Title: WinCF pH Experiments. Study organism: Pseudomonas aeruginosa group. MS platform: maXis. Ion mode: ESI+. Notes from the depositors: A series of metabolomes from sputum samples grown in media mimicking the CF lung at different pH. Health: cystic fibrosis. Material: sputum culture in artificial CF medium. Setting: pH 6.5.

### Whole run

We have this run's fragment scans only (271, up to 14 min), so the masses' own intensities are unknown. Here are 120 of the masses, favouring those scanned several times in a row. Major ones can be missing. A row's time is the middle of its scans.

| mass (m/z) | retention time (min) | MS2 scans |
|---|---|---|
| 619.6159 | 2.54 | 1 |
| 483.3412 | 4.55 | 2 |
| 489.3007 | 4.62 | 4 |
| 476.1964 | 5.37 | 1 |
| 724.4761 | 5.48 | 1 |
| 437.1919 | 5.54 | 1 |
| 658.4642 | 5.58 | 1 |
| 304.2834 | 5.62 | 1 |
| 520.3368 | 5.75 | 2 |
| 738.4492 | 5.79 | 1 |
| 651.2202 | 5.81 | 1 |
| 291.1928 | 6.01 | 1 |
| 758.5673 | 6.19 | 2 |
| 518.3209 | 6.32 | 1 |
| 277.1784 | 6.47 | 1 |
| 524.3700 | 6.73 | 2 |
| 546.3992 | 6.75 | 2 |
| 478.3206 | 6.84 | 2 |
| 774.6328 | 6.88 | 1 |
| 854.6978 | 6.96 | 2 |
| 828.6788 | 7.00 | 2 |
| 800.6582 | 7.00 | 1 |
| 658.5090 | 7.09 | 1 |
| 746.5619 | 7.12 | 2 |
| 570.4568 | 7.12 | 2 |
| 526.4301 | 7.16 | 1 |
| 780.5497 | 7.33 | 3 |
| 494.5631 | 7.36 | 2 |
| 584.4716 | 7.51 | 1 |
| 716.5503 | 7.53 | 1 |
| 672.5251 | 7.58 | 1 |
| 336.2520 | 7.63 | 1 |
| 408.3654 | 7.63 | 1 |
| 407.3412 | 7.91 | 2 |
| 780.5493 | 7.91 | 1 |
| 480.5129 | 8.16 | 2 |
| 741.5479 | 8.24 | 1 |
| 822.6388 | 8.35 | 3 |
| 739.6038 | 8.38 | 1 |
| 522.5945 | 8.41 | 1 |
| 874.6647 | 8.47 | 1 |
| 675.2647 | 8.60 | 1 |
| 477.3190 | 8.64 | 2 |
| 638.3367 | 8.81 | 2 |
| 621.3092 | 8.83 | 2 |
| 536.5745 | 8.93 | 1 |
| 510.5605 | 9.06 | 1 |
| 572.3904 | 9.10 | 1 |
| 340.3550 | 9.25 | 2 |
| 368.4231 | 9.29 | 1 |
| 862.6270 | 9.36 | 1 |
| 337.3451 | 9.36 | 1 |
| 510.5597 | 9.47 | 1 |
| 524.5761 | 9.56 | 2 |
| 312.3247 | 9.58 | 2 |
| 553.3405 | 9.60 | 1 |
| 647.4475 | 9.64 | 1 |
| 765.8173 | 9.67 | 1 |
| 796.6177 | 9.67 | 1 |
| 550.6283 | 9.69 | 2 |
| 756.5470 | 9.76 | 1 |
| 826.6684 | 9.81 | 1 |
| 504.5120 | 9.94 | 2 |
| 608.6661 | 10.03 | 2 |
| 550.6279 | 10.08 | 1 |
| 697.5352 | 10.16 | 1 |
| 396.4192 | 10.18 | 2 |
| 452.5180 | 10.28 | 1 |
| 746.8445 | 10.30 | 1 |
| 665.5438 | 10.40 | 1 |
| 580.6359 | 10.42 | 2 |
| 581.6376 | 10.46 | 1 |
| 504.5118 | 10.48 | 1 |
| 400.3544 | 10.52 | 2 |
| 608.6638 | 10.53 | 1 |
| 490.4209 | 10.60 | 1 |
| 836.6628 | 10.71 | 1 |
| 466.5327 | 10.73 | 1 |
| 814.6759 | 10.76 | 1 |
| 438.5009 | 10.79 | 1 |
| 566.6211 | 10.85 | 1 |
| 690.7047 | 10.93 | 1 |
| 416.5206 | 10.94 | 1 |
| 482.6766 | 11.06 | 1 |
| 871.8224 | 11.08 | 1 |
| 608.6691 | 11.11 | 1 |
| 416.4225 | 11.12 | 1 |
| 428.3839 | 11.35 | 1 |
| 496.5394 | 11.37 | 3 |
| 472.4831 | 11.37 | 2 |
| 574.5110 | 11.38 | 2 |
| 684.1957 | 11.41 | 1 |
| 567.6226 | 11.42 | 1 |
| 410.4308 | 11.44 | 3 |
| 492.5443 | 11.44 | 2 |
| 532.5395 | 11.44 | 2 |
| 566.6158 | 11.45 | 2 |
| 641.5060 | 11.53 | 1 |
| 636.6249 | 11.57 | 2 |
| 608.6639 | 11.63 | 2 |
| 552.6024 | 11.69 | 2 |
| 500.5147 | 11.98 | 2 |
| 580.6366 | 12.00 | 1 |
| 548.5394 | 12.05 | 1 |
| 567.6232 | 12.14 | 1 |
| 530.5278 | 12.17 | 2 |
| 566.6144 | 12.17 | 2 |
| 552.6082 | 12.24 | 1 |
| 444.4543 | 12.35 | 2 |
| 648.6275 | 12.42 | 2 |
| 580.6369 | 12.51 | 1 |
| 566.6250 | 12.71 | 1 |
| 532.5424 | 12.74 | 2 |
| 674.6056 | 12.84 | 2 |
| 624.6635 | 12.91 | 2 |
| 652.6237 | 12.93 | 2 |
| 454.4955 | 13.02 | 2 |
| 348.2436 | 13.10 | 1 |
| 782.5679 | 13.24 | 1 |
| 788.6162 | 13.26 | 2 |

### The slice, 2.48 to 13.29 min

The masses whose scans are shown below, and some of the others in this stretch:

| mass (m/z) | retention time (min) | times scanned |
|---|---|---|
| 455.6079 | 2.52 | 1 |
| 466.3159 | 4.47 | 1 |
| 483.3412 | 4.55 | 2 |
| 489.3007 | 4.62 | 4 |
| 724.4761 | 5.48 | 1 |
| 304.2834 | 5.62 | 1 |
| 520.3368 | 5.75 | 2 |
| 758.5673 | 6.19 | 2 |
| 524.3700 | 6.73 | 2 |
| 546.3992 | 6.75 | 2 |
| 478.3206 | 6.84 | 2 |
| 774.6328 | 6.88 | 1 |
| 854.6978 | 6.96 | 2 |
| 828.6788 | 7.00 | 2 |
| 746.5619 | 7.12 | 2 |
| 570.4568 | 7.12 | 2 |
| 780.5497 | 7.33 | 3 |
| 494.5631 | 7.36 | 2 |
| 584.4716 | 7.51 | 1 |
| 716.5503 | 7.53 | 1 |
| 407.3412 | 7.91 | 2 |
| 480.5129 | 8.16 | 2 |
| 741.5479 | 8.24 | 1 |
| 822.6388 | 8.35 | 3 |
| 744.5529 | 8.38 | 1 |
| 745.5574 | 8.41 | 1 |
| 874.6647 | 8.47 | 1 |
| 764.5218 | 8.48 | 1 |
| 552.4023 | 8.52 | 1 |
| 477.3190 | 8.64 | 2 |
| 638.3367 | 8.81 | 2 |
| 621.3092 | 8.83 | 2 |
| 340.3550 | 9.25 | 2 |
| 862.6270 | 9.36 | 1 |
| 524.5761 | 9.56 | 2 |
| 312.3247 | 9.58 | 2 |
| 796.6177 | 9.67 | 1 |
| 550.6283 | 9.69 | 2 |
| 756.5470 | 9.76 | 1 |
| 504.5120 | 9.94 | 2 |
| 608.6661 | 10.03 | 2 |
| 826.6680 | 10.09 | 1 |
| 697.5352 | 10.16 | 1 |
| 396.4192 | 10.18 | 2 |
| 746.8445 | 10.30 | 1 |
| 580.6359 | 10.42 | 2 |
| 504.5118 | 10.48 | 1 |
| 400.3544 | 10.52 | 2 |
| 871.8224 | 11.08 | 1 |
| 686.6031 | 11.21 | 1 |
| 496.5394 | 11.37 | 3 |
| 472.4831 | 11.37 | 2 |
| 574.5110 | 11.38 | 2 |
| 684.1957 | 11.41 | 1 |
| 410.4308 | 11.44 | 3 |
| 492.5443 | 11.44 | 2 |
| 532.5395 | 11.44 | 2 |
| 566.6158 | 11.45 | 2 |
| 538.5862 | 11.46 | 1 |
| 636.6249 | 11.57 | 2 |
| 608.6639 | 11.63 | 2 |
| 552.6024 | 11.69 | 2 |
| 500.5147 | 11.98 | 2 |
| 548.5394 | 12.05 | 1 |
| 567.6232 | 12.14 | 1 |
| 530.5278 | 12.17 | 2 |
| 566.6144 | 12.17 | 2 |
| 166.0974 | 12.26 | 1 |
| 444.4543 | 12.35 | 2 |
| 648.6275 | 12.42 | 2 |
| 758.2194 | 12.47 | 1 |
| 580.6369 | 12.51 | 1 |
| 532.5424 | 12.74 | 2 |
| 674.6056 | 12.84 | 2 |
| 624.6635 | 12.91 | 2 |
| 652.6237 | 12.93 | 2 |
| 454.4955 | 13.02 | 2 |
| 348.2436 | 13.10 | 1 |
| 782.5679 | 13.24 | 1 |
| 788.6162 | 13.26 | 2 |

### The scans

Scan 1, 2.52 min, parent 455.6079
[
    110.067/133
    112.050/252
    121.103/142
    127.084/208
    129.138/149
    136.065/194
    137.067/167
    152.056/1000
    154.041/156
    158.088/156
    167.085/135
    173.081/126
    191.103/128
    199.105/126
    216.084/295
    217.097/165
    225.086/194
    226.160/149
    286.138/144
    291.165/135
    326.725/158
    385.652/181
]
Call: Fragments with one fitting formula: 129.138 C7H17N2+, 112.050 C4H6N3O+. No confident formula. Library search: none.

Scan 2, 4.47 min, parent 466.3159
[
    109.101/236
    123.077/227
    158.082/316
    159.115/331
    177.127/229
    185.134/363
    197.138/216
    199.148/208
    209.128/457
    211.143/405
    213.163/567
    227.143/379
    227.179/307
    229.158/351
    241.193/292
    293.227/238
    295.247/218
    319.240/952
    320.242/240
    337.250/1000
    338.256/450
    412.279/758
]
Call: glycocholic acid, CC(CCC(=O)NCC(=O)O)C1CCC2C3C(O)CC4CC(O)CCC4(C)C3CC(O)C12C or a close isomer (C26H43NO6, [M+H]+).
Peaks:
  109.101 C8H13+
  177.127 C12H17O+
  199.148 C15H19+
  213.163 C16H21+
  227.143 C16H19O+
  227.179 C17H23+
  229.158 C16H21O+
  241.193 C18H25+
  319.240 C24H31+
  337.250 C24H33O+
  412.279 C23H40O6+•
Ranked candidates for C26H43NO6 [M+H]+:
  glycocholic acid, CC(CCC(=O)NCC(=O)O)C1CCC2C3C(O)CC4CC(O)CCC4(C)C3CC(O)C12C (0.45)
  CC(CCC(=O)NCC(=O)O)C1CCC2C3(O)CCC4CC(O)CCC4(C)C3CC(O)C12C (0.12)
  CC(CCC(=O)NCC(=O)O)C1CCC2C3CC(O)C4CC(O)CCC4(C)C3CC(O)C12C (0.05)
  glycohyocholic acid, CC(CCC(=O)NCC(=O)O)C1CCC2C3C(O)C(O)C4CC(O)CCC4(C)C3CCC12C (0.04)
  not listed (0.34)

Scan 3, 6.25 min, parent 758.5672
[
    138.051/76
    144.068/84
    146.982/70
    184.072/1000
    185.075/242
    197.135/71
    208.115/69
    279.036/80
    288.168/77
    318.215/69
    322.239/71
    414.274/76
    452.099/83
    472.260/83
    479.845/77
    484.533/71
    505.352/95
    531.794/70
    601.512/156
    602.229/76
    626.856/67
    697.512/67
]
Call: [M+H]+ of PC 34:2, C42H80NO8P.
Peaks:
  184.072 C5H15NO4P+
  322.239 C19H32NO3+
  697.512 C40H74O7P+ (C2H7NO lost)

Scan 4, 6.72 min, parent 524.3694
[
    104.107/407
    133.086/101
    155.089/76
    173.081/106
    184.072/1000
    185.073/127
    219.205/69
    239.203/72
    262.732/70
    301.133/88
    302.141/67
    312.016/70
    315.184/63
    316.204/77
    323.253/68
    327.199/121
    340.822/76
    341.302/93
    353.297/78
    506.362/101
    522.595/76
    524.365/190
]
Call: Fragments are those of a lysophosphatidylcholine. Mass fits LPC 18:0, C26H54NO7P, as [M+H]+.
Peaks:
  104.107 C5H14NO+
  173.081 C8H13O4+
  506.362 C26H53NO6P+ (H2O lost)
  524.365 C26H55NO7P+ (precursor)

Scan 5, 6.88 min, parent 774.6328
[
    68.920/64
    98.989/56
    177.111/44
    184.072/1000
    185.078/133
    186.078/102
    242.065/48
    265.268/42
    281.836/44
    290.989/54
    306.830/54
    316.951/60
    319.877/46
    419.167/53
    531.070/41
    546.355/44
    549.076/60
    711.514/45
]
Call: ether phosphatidylcholine; PC O-36:1; C44H88NO7P; [M+H]+. Sum composition; the individual chains are not resolved.
Peaks:
  184.072 C5H15NO4P+

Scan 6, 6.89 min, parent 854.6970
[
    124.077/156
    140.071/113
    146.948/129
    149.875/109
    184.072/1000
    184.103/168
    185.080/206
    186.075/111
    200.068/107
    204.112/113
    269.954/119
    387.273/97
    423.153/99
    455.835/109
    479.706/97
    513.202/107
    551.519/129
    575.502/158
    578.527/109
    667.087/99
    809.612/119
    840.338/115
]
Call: Lipid: PC O-42:3 (C50H96NO7P, [M+H]+).
Peaks:
  140.071 C7H10NO2+
  146.948 C3O5P+
  184.072 C5H15NO4P+
  185.080 C9H13O4+
  200.068 C5H15NO5P+
  575.502 C37H67O4+
  578.527 C33H73NO4P+

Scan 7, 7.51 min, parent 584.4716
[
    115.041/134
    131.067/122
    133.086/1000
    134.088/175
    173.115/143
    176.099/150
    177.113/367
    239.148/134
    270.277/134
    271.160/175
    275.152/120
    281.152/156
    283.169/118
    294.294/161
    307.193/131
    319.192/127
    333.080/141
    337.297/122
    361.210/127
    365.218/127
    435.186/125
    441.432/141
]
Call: Tentatively CCCCCCCCCCCCCCOCCOCCOCCOCCOCCOCCOCCOCCO or a related isomer (C30H62O9, [M+NH4]+).

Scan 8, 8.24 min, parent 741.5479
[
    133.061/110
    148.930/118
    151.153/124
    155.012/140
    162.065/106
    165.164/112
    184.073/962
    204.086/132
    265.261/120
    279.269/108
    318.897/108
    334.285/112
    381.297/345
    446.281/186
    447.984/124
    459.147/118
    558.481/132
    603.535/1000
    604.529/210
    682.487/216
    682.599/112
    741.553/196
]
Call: Fragments with one fitting formula: 165.164 C12H21+. No confident formula. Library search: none.

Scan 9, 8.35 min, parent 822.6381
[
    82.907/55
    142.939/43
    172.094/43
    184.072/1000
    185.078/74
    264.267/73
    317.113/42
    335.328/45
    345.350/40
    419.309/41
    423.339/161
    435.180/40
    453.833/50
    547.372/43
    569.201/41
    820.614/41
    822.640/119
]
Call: ether phosphatidylcholine; PC O-40:5; C48H88NO7P; [M+H]+.
Peaks:
  184.072 C5H15NO4P+
  264.267 C18H34N+
  317.113 C14H22O6P+
  345.350 C25H45+
  547.372 C29H56O7P+
  822.640 C48H89NO7P+ (precursor)

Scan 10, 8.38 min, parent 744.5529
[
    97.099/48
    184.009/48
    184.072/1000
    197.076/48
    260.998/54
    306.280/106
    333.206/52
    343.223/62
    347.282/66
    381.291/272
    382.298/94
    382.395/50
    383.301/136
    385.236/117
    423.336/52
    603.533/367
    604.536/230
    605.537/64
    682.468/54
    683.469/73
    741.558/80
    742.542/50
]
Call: Ion formula C41H79NO8P+; adduct and structure open. Likely class: Glycerophospholipids.
Peaks:
  184.072 C5H15NO4P+
  306.280 C20H36NO+
  333.206 C20H29O4+
  343.223 C15H36O6P+
  603.533 C39H71O4+

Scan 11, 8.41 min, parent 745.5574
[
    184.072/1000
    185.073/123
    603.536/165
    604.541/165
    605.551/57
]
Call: Ion formula C41H79NO8P+; adduct and structure open. The selected precursor is its M+1 isotope peak.

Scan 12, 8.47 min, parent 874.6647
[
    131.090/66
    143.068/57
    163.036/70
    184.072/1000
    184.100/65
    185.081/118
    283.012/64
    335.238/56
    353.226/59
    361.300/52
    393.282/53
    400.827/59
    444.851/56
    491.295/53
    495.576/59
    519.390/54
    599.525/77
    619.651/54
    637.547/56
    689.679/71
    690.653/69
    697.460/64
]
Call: [M+H]+ of PC O-44:7, C52H92NO7P (rule-based lipid annotation). Only the total of carbons and double bonds is known.
Peaks:
  184.072 C5H15NO4P+
  185.081 C9H13O4+
  335.238 C24H31O+
  353.226 C27H29+
  689.679 C46H89O3+

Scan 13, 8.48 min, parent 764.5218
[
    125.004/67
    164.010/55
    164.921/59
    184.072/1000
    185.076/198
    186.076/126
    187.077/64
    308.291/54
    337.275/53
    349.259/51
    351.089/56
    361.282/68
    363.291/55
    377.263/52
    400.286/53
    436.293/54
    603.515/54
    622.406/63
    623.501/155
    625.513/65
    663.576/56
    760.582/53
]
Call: Ion formula C43H75NO8P+; adduct and structure open.
Peaks:
  164.010 C4H7NO4P+
  184.072 C5H15NO4P+
  363.291 C23H39O3+
  400.286 C25H38NO3+
  603.515 C42H67O2+

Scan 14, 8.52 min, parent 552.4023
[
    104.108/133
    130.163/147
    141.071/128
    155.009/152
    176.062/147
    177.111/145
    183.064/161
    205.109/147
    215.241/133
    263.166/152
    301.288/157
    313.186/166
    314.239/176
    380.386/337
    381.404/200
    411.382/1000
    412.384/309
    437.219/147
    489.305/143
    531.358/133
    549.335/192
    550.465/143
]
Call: Fragments are those of a lysophosphatidylethanolamine. Mass fits LPE 23:0, C28H58NO7P, as [M+H]+.
Peaks:
  141.071 C11H9+
  155.009 C3H8O5P+
  205.109 C12H15NO2+•
  263.166 C16H23O3+
  301.288 C22H37+
  380.386 C25H50NO+
  411.382 C26H51O3+

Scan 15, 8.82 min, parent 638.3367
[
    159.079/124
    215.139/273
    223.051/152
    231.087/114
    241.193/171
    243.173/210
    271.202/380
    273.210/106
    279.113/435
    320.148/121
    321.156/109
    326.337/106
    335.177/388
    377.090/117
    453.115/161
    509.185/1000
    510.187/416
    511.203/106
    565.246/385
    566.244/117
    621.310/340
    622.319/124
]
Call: Ion formula C33H54NO7P2+; adduct and structure open. Another ion of the same compound would help confirm this.
Peaks:
  223.051 C11H12O3P+
  243.173 C17H23O+
  335.177 C19H28O3P+
  377.090 C15H23O7P2+
  509.185 C25H35O7P2+
  511.203 C25H37O7P2+
  565.246 C29H43O7P2+ (C4H11N lost)
  566.244 C28H42NO7P2+ (C5H12 lost)
  621.310 C33H51O7P2+ (NH3 lost)
  622.319 C33H52O7P2+•

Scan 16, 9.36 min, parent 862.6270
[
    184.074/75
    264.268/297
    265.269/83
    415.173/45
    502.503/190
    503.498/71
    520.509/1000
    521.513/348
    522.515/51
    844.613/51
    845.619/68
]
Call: Likely formula C46H87NO13 ([M+H]+, ion C46H88NO13+). Likely class: Sphingolipids.
Peaks:
  264.268 C18H34N+
  415.173 C23H27O7+
  520.509 C34H66NO2+
  844.613 C46H86NO12+ (H2O lost)

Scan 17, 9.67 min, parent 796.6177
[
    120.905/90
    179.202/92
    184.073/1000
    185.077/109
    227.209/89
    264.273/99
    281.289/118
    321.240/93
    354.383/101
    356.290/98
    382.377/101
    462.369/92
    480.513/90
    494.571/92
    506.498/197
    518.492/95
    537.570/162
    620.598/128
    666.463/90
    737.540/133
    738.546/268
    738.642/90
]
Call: Losses from the precursor: C3H9N to 737.540. No confident formula. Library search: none.

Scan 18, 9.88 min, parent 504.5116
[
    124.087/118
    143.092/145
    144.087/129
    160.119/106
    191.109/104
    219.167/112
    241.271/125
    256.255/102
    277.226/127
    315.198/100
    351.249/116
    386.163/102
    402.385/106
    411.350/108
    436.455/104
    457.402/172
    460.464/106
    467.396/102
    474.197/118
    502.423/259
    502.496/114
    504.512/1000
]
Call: Ion formula C32H67NNaO+; adduct and structure open. Another ion of the same compound would help confirm this.

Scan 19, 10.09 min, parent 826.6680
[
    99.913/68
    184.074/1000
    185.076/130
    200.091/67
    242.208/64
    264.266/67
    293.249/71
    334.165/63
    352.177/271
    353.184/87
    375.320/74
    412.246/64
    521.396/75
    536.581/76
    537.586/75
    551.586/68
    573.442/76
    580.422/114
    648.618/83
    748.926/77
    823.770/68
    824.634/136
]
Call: ether phosphatidylcholine; PC O-40:3; C48H92NO7P; [M+H]+.
Peaks:
  184.074 C5H15NO4P+
  200.091 C9H14NO4+
  293.249 C19H33O2+
  521.396 C28H58O6P+

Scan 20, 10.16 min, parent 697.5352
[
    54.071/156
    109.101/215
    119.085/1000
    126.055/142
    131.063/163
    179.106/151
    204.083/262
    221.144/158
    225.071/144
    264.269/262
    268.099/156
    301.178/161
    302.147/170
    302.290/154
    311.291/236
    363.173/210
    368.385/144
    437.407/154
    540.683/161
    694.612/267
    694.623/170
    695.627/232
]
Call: Fragments with one fitting formula: 126.055 C6H8NO2+, 119.085 C9H11+, 109.101 C8H13+. No confident formula. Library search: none.

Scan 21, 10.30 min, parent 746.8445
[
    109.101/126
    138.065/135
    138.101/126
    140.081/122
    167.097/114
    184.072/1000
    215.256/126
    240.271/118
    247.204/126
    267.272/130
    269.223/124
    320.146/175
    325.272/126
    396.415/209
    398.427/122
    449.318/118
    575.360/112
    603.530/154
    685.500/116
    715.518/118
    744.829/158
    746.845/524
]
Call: Fragments with one fitting formula: 109.101 C8H13+. No confident formula. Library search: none.

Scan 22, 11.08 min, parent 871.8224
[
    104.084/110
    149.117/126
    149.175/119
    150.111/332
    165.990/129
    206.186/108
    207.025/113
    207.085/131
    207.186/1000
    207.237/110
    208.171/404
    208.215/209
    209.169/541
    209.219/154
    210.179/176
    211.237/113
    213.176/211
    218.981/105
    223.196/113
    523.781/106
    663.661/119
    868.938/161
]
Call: Fragments with one fitting formula: 150.111 C6H16NO3+, 149.117 C7H17O3+. No confident formula. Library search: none.

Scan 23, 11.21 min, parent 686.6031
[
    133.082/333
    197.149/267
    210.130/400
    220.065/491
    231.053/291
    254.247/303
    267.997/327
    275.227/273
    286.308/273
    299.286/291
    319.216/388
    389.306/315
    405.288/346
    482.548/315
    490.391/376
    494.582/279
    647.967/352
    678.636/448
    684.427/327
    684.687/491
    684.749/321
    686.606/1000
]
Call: Best ion formula, uncertain: C42H81NNaO4+. Another ion of the same compound would help confirm this.

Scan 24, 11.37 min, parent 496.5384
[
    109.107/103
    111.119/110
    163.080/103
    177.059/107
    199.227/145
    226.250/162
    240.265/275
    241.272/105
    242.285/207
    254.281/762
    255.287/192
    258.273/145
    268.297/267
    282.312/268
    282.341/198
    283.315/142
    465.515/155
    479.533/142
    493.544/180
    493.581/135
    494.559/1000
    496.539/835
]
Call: No confident formula. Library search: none.

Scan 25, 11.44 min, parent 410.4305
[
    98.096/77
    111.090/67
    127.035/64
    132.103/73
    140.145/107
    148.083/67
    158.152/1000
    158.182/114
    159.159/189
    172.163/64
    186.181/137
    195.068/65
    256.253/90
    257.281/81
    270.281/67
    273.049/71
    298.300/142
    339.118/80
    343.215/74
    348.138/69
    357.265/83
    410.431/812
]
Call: Fragments with one fitting formula: 159.159 C7H19N4+, 98.096 C6H12N+. No confident formula. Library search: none.

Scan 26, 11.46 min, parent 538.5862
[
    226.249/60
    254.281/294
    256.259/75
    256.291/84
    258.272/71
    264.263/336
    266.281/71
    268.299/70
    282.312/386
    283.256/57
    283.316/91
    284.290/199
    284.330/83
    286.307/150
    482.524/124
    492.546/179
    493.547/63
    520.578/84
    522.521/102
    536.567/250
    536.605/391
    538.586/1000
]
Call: Losses from the precursor: C2H6O to 492.546, C4H8 to 482.524. No confident formula. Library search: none.

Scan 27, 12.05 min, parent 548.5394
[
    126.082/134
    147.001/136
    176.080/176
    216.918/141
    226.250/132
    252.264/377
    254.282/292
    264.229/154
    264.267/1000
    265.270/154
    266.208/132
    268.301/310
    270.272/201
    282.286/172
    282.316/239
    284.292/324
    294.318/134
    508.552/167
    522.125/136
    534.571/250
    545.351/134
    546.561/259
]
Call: Level 3: Cer 18:1;O2/18:0 | C36H71NO3 | [M+H-H2O]+.
Peaks:
  254.282 C17H36N+
  264.267 C18H34N+
  268.301 C18H38N+
  282.316 C19H40N+

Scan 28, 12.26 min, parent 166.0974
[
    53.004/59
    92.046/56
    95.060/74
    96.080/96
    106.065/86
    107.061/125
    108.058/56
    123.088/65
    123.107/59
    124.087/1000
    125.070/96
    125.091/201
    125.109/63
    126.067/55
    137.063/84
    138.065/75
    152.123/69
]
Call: Likely formula C8H11N3O ([M+H]+, ion C8H12N3O+).
Peaks:
  95.060 C5H7N2+ (C3H5NO lost)
  96.080 C6H10N+ (C2H2N2O lost)
  106.065 C7H8N+ (CH4N2O lost)
  107.061 C6H7N2+ (C2H5NO lost)
  124.087 C6H10N3+ (C2H2O lost)
  125.070 C6H9N2O+ (C2H3N lost)
  126.067 C5H8N3O+ (C3H4 lost)
  138.065 C6H8N3O+ (C2H4 lost)
Ranked candidates for C8H11N3O [M+H]+:
  N-(4,6-dimethylpyrimidin-2-yl)acetamide, CC(=O)Nc1nc(C)cc(C)n1 (0.05)
  N-(2,5-dimethylpyrimidin-4-yl)acetamide, CC(=O)Nc1nc(C)ncc1C (in silico) (0.05)
  not listed (0.90)

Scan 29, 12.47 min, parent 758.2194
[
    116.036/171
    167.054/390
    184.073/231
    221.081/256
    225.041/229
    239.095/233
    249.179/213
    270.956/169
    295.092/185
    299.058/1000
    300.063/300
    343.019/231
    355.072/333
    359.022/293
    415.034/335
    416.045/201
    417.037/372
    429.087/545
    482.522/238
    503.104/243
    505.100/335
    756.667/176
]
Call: No confident formula. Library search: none.

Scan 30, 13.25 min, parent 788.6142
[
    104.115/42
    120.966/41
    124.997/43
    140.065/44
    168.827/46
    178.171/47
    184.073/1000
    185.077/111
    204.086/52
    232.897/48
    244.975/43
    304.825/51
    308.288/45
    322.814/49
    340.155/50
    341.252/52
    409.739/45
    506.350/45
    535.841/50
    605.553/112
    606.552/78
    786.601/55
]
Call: Fragments are those of a phosphatidylcholine. Mass fits PC 36:1, C44H86NO8P, as [M+H]+.
Peaks:
  184.073 C5H15NO4P+
  204.086 C8H14NO5+

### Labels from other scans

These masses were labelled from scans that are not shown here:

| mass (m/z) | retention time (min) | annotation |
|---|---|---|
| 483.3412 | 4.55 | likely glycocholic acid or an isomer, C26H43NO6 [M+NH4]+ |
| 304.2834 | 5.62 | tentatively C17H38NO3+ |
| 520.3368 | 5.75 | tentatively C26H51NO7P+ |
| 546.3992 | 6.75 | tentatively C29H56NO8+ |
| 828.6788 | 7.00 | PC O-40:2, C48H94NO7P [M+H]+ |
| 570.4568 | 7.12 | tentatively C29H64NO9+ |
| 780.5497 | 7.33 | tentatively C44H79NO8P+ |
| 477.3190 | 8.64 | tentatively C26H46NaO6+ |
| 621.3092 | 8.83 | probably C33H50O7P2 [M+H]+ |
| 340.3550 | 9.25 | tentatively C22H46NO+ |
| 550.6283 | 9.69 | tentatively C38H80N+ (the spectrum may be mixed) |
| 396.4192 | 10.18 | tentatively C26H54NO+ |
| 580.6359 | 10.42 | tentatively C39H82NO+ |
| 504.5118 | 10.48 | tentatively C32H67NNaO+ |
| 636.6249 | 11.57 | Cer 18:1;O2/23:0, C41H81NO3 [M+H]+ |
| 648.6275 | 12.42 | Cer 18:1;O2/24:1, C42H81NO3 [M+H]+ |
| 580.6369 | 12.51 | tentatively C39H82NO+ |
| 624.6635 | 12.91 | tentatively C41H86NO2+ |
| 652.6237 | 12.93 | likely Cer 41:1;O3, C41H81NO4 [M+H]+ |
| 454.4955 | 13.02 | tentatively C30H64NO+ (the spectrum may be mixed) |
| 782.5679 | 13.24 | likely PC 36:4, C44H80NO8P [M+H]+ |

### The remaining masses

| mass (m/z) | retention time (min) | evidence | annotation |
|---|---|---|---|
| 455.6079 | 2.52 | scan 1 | unknown |
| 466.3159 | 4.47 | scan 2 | glycocholic acid or an isomer, C26H43NO6 [M+H]+ |
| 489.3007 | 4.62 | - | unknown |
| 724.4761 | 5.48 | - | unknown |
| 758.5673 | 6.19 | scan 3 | PC 34:2, C42H80NO8P [M+H]+ |
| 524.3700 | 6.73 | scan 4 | LPC 18:0, C26H54NO7P [M+H]+ |
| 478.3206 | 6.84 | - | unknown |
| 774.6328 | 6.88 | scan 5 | PC O-36:1, C44H88NO7P [M+H]+ |
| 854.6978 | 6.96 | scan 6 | PC O-42:3, C50H96NO7P [M+H]+ |
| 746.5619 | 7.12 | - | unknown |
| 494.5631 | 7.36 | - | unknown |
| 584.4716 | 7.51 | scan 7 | tentatively CCCCCCCCCCCCCCOCCOCCOCCOCCOCCOCCOCCOCCO or an isomer, C30H62O9 [M+NH4]+, usually a lab contaminant |
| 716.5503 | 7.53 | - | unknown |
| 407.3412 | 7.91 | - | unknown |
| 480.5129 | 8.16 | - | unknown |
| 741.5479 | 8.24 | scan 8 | unknown |
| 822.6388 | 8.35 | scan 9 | PC O-40:5, C48H88NO7P [M+H]+ |
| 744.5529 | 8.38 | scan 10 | C41H79NO8P+ |
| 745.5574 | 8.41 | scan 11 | perhaps an isotope peak of C41H79NO8P+ |
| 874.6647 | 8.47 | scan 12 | PC O-44:7, C52H92NO7P [M+H]+ |
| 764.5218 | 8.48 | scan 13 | C43H75NO8P+ |
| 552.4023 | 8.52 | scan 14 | LPE 23:0, C28H58NO7P [M+H]+ |
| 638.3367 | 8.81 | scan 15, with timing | probably [M+NH4]+ of the molecule that gives 621.3092 (C33H50O7P2) |
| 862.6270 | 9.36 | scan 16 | probably C46H87NO13 [M+H]+ |
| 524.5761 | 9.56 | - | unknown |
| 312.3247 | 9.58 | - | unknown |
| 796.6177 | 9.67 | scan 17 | unknown |
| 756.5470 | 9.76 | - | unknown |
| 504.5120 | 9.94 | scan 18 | probably C32H67NNaO+ |
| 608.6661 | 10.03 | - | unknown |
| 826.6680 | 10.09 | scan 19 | PC O-40:3, C48H92NO7P [M+H]+ |
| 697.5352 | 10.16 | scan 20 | unknown |
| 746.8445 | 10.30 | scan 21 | unknown |
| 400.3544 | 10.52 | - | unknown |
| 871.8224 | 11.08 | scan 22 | unknown |
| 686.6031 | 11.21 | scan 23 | tentatively C42H81NNaO4+ |
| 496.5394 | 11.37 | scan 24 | unknown |
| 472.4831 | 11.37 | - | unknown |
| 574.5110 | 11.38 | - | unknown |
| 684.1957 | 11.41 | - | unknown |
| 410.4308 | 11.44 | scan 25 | unknown |
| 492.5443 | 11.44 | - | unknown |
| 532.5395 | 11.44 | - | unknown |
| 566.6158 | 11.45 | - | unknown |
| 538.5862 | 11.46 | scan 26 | unknown |
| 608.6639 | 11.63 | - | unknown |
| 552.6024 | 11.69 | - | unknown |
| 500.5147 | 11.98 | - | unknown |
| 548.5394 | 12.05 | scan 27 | Cer 18:1;O2/18:0, C36H71NO3 [M+H-H2O]+ |
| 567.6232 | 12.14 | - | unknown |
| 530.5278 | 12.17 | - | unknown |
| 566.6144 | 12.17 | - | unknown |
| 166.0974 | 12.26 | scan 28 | probably C8H11N3O [M+H]+ |
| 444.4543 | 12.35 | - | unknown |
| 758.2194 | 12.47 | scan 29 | unknown |
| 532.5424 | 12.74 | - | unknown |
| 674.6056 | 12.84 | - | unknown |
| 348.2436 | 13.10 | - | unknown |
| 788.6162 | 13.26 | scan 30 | PC 36:1, C44H86NO8P [M+H]+ |

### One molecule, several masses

- At 8.83 min, 2 masses probably come from one molecule, C33H50O7P2: 621.3092 [M+H]+ and 638.3367 [M+NH4]+.